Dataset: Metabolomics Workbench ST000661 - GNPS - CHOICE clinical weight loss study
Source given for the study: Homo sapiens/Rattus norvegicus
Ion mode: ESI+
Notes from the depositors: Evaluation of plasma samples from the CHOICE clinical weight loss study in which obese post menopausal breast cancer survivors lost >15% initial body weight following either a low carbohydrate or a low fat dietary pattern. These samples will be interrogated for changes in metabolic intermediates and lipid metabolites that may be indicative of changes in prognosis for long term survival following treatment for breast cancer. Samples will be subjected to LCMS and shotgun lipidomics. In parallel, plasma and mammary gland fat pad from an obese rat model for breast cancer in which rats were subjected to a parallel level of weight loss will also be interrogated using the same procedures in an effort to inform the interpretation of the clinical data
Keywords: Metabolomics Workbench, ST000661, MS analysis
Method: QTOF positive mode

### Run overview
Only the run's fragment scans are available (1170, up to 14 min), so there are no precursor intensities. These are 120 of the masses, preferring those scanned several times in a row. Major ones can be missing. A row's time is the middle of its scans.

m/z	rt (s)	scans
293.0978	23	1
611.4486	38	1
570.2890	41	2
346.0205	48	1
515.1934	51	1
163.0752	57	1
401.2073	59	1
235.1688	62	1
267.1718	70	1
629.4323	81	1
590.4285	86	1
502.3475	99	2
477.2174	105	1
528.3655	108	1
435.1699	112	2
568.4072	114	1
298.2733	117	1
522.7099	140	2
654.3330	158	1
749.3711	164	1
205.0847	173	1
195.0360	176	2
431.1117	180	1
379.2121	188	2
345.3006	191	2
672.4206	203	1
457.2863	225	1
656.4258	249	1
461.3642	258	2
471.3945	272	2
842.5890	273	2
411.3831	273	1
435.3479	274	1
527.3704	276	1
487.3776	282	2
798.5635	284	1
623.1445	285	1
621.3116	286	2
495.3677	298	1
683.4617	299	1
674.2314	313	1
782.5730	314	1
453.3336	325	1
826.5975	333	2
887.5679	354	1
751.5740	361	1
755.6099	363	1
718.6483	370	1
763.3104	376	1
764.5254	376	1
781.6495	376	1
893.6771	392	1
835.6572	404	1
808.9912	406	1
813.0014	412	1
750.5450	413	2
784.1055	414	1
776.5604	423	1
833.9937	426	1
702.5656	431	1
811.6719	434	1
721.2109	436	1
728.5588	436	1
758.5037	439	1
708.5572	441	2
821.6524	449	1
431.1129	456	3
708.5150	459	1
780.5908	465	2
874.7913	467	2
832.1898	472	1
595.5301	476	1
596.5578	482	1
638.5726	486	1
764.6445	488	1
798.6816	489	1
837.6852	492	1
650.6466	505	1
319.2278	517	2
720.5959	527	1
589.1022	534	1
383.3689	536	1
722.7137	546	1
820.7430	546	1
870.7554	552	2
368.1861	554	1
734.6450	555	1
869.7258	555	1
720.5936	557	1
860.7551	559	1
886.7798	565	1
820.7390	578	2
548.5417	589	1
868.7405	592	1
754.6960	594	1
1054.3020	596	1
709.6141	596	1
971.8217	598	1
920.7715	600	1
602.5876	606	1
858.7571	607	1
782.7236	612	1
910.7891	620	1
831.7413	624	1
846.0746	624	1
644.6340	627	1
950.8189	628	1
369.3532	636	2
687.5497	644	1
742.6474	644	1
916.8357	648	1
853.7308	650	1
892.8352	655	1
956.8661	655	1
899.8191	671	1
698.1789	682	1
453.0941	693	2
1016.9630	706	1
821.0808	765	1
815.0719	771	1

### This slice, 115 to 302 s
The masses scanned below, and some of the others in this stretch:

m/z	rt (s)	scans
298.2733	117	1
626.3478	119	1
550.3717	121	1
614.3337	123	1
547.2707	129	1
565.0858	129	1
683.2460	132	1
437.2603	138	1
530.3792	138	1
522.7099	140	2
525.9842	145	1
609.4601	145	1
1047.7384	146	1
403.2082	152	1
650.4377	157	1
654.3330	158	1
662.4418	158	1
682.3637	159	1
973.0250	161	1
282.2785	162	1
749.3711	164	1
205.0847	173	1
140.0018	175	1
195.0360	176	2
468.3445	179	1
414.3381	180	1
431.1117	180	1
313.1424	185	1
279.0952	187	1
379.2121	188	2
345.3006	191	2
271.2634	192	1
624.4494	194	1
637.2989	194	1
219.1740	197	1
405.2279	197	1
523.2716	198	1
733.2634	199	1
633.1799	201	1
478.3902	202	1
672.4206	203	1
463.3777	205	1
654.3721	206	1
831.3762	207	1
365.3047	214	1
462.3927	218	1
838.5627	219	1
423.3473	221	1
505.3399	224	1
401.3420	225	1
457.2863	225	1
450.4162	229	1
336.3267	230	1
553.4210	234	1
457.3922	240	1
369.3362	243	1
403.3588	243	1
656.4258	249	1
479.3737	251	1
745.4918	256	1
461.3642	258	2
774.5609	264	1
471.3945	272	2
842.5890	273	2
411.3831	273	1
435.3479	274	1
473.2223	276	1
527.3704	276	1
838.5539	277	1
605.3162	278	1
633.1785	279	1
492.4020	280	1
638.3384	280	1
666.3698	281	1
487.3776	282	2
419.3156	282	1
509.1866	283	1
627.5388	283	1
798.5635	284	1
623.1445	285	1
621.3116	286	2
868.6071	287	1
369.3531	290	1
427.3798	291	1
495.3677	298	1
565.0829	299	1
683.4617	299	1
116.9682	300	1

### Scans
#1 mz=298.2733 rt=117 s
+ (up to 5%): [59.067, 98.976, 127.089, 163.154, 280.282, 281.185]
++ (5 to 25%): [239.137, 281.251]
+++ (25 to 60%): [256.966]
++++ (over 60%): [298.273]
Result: Best ion formula, uncertain: C18H36NO2+. A better scan would help confirm this.

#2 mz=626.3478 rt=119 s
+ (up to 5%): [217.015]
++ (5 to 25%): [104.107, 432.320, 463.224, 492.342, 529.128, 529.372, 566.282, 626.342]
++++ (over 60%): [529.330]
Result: Tentative formulas, best first: C32H53NO9P+, score 0.17. Fragments with one fitting formula: 104.107 C5H14NO+.

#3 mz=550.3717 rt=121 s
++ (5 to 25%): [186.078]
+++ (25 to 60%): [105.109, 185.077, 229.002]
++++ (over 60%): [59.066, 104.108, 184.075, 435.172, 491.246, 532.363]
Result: Losses from the precursor: H2O to 532.363. Fragments with one fitting formula: 104.108 C5H14NO+. Commonly read as 104.108 (choline), though other structures fit.

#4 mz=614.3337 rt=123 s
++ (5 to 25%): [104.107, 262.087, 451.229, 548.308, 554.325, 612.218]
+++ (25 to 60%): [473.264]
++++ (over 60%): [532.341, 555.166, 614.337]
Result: Fragments with one fitting formula: 104.107 C5H14NO+. Commonly read as 104.107 (choline), though other structures fit.

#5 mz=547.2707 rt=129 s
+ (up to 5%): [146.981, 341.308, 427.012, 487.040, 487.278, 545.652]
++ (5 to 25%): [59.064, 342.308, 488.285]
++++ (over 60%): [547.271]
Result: Best ion formula, uncertain: C25H45N2O7P2+. Another ion of the same compound would help confirm this.

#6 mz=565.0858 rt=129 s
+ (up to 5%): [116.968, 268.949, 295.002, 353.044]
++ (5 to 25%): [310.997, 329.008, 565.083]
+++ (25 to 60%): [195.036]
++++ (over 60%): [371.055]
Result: Tentative formulas, best first: C27H22N2O8PS+, score 0.10.

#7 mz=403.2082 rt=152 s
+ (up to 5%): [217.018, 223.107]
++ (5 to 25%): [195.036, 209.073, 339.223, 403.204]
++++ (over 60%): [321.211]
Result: Tentative formulas, best first: C22H31N2O3S+, score 0.12.

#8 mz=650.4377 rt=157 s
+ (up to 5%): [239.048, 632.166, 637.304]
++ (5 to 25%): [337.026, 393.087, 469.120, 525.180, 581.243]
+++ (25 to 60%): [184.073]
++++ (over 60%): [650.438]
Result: Best ion formula, uncertain: C33H65NO9P+.

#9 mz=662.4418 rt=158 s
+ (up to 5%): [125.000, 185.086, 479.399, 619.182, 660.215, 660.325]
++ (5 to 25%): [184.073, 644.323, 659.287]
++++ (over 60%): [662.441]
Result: Best ion formula, uncertain: C34H65NO9P+.
Peak assignments: 125.000 = C2H6O4P+; 184.073 = C5H15NO4P+; 662.441 = precursor

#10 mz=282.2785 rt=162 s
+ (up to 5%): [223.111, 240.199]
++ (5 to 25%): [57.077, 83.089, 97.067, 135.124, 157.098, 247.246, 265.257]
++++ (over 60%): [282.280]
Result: Best ion formula, uncertain: C18H36NO+.

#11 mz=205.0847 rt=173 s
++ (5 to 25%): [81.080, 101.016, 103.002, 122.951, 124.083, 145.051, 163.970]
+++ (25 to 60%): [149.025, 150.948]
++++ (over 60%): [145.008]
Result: Best ion formula, uncertain: C12H13O3+. The call may need more than this one scan. Some main peaks are unassigned, so the spectrum may be mixed.

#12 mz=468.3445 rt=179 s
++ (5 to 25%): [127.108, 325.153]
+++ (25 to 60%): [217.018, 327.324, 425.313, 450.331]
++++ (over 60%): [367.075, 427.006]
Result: Losses from the precursor: H2O to 450.331, C2H8NO4P to 327.324.

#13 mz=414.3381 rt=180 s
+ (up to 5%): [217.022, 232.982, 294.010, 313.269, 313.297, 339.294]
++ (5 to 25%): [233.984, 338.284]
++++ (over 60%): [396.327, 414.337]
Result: Tentative formulas, best first: C27H44NO2+, score 0.93. The first would be C27H43NO2 as [M+H]+. If C27H44NO2+: assigned ions: 396.327 C27H42NO+, 338.284 C24H36N+. Losses from the precursor: H2O to 396.327.

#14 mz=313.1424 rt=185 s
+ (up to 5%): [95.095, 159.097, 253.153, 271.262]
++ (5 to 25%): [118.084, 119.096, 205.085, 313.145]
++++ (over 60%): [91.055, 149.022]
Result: [M+H]+ of C19H20O4; probably Benzyl butyl phthalate, CCCCOC(=O)c1ccccc1C(=O)OCc1ccccc1 or a near isomer. Likely class: Benzene and substituted derivatives.
Peak assignments: 91.055 = C7H7+; 149.022 = C8H5O3+; 205.085 = C12H13O3+; 313.145 = precursor
Structure candidates for C19H20O4 [M+H]+, most likely first: Benzyl butyl phthalate, CCCCOC(=O)c1ccccc1C(=O)OCc1ccccc1 (44%); none of these (56%)

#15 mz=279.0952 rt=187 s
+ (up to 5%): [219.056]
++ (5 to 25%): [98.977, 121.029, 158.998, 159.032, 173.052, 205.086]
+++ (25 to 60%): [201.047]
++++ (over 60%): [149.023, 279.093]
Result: The ion is C18H16OP+.

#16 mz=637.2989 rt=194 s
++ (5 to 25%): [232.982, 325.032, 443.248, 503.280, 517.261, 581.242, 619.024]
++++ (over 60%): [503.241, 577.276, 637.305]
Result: Best ion formula, uncertain: C34H46NaO10+.
Peak assignments: 577.276 = C32H42NaO8+; 581.242 = C30H38NaO10+; 637.305 = precursor

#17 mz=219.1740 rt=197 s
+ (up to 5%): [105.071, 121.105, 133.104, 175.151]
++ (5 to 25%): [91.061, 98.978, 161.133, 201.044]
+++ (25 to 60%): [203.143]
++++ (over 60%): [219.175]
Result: The ion is C15H23O+.

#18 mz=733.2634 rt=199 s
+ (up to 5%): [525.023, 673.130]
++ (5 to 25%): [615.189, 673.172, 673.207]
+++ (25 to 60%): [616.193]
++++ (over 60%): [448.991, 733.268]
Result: Tentative formulas, best first: C43H41O11+, score 0.12.

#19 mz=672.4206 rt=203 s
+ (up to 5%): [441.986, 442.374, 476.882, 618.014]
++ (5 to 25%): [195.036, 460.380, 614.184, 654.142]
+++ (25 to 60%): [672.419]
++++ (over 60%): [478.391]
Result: Tentative formulas, best first: C31H62NO14+, score 0.16; C33H64NNaO9P+, score 0.09.

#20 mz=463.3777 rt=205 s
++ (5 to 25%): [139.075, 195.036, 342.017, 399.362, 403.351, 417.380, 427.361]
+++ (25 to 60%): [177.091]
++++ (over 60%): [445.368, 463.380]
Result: Best ion formula, uncertain: C29H51O4+. A better scan would help confirm this.
Peak assignments: 139.075 = C8H11O2+; 177.091 = C11H13O2+; 399.362 = C28H47O+; 427.361 = C29H47O2+; 445.368 = C29H49O3+; 463.380 = precursor
Structure candidates for C29H50O4 [M+H]+, most likely first: Alpha-Tocospiro A, CC(=O)C1(O)C(C)=C(C)C(=O)C12CCC(C)(CCCC(C)CCCC(C)CCCC(C)C)O2 (9%); 6-henicosyl-2,4-dihydroxy-3-methylbenzoic acid, CCCCCCCCCCCCCCCCCCCCCc1cc(O)c(C)c(O)c1C(=O)O (4%); CC1=C(CCC(C)(O)CCCC(C)CCCC(C)CCCC(C)C)C(=O)C2(C)OC2(C)C1=O (4%); CC(=O)C12OC(C)(CCCC(C)CCCC(C)CCCC(C)C)CCC1(O)C(=O)C(C)=C2C (3%); CC1=C(C)C(=O)C2(CCC(C)(O)CCCC(C)CCCC(C)CCCC(C)C)OC2(C)C1=O (3%); none of these (77%)

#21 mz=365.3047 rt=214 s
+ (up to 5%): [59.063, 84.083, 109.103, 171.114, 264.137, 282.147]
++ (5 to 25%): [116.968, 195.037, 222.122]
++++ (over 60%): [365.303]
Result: Best ion formula, uncertain: C21H42NaO3+. Another ion of the same compound would help confirm this.

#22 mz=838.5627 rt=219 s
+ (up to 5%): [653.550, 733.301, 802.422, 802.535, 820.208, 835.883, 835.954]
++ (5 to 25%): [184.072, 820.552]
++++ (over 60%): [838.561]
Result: Ion C46H81NO10P+, likely [M+H]+ of C46H80NO10P; structure open. Likely class: Glycerophospholipids.
Peak assignments: 184.072 = C5H15NO4P+; 802.535 = C46H77NO8P+; 820.552 = C46H79NO9P+; 838.561 = precursor

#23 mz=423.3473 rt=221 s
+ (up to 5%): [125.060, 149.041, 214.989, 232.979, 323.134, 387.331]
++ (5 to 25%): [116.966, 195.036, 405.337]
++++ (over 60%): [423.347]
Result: Losses from the precursor: H2O to 405.337.

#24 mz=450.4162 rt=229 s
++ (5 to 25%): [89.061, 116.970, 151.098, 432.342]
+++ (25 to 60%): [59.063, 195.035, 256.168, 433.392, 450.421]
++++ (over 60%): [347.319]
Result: Losses from the precursor: NH3 to 433.392. Fragments with one fitting formula: 89.061 C4H9O2+. Commonly read as 89.061 (polyethylene glycol unit), though other structures fit.

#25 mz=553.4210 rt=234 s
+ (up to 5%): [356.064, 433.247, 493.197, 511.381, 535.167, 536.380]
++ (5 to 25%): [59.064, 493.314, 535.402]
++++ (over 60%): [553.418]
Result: Best ion formula, uncertain: C31H57N2O6+. Another ion of the same compound would help confirm this.

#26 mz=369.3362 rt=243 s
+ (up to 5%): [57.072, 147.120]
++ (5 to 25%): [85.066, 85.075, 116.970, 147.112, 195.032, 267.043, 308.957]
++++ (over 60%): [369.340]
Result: Best ion formula, uncertain: C23H45O3+. A better scan would help confirm this.

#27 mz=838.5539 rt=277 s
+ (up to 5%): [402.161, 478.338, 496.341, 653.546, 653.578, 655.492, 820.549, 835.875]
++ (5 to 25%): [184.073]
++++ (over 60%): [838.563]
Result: Best ion formula, uncertain: C46H81NO10P+. A better scan would help confirm this.
Peak assignments: 184.073 = C5H15NO4P+; 820.549 = C46H79NO9P+; 838.563 = precursor

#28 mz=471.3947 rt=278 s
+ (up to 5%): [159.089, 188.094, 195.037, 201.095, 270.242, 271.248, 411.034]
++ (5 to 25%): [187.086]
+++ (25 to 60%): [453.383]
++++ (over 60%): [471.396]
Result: Best ion formula, uncertain: C30H51N2O2+.
Peak assignments: 187.086 = C11H11N2O+; 270.242 = C16H32NO2+; 453.383 = C30H49N2O+; 471.396 = precursor

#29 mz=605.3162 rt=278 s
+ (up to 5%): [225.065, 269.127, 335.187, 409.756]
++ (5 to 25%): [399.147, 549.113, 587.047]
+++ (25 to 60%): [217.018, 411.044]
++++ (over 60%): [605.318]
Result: Tentatively Bis (2,4-di-tert-butylphenyl) pentaerythritol diphosphite, CC(C)(C)c1ccc(OP2OCC3(CO2)COP(Oc2ccc(C(C)(C)C)cc2C(C)(C)C)OC3)c(C(C)(C)C)c1 (C33H50O6P2, [M+H]+).

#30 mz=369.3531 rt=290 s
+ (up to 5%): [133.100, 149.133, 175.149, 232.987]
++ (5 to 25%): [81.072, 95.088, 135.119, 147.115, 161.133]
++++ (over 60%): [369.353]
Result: The ion is C27H45+.

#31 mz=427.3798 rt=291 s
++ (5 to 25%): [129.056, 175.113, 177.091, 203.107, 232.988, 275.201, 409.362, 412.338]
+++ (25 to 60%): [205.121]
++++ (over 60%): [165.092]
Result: Tentative formulas, best first: C26H51O4+, score 0.58. The first would be C26H50O4 as [M+H]+. If C26H51O4+: peaks explained: 175.113 C12H15O+, 165.092 C10H13O2+, 129.056 C6H9O3+.

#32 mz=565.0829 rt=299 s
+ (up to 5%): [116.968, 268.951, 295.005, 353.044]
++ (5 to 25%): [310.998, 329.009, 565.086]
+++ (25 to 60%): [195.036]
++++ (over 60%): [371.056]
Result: Tentative formulas, best first: C27H22N2O8PS+, score 0.09.

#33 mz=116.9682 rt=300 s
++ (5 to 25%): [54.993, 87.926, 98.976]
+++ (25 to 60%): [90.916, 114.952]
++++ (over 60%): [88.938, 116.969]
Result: Likely inorganic or metal-containing ion.

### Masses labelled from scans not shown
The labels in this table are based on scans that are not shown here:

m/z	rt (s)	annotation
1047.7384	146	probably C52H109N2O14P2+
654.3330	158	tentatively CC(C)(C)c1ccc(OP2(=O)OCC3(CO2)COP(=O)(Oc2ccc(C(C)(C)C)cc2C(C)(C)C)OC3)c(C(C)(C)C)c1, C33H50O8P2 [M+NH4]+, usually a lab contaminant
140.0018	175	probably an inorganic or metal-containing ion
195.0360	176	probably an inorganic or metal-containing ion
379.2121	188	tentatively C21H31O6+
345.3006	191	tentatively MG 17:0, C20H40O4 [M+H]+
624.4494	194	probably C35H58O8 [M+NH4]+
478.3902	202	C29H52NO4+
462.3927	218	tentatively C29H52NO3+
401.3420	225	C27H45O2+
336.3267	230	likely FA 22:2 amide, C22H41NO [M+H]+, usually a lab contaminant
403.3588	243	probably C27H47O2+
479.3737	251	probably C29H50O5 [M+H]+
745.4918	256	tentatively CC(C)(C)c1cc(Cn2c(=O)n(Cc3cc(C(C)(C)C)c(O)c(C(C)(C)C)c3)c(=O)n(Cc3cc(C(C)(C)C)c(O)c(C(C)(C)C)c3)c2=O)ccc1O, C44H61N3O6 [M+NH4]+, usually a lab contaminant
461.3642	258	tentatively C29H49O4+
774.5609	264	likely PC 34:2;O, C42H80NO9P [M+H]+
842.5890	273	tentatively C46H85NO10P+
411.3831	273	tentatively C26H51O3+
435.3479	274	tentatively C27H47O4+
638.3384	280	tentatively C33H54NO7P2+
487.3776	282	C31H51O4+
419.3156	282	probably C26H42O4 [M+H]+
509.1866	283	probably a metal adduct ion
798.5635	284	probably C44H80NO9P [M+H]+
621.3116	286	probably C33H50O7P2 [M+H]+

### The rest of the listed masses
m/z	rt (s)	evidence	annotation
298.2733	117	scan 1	tentatively C18H36NO2+
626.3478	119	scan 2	unknown
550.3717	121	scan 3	unknown
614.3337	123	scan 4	unknown
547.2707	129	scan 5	tentatively C25H45N2O7P2+
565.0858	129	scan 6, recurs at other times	unknown (perhaps background, or a peak's tail)
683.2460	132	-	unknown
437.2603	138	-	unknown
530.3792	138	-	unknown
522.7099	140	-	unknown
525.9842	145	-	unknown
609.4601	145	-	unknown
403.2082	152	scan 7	unknown
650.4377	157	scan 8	tentatively C33H65NO9P+
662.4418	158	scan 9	tentatively C34H65NO9P+
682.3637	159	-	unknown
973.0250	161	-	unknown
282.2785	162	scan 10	tentatively C18H36NO+
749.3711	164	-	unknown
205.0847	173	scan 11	tentatively C12H13O3+ (the spectrum may be mixed)
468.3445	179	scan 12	unknown
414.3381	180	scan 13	unknown
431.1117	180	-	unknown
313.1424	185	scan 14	likely Benzyl butyl phthalate or an isomer, C19H20O4 [M+H]+, usually a lab contaminant
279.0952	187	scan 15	probably C18H16OP+
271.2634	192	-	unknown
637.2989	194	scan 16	tentatively C34H46NaO10+
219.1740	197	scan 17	probably C15H23O+
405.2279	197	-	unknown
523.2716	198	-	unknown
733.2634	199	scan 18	unknown
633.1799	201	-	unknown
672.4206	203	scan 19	unknown
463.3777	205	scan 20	tentatively C29H51O4+
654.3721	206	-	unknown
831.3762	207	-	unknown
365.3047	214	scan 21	tentatively C21H42NaO3+
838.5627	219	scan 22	probably C46H80NO10P [M+H]+
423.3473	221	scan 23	unknown
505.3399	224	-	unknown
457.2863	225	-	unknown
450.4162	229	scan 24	unknown
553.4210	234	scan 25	tentatively C31H57N2O6+
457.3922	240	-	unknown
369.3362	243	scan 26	tentatively C23H45O3+
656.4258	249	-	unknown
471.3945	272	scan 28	tentatively C30H51N2O2+
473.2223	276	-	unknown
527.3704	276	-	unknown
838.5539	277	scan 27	tentatively C46H81NO10P+
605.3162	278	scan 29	tentatively Bis (2,4-di-tert-butylphenyl) pentaerythritol diphosphite, C33H50O6P2 [M+H]+, usually a lab contaminant
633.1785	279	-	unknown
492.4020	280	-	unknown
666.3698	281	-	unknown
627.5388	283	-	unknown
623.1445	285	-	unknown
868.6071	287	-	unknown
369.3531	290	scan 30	probably C27H45+
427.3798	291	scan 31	unknown
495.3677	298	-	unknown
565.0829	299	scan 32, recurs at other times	unknown (perhaps background, or a peak's tail)
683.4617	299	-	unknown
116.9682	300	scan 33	probably an inorganic or metal-containing ion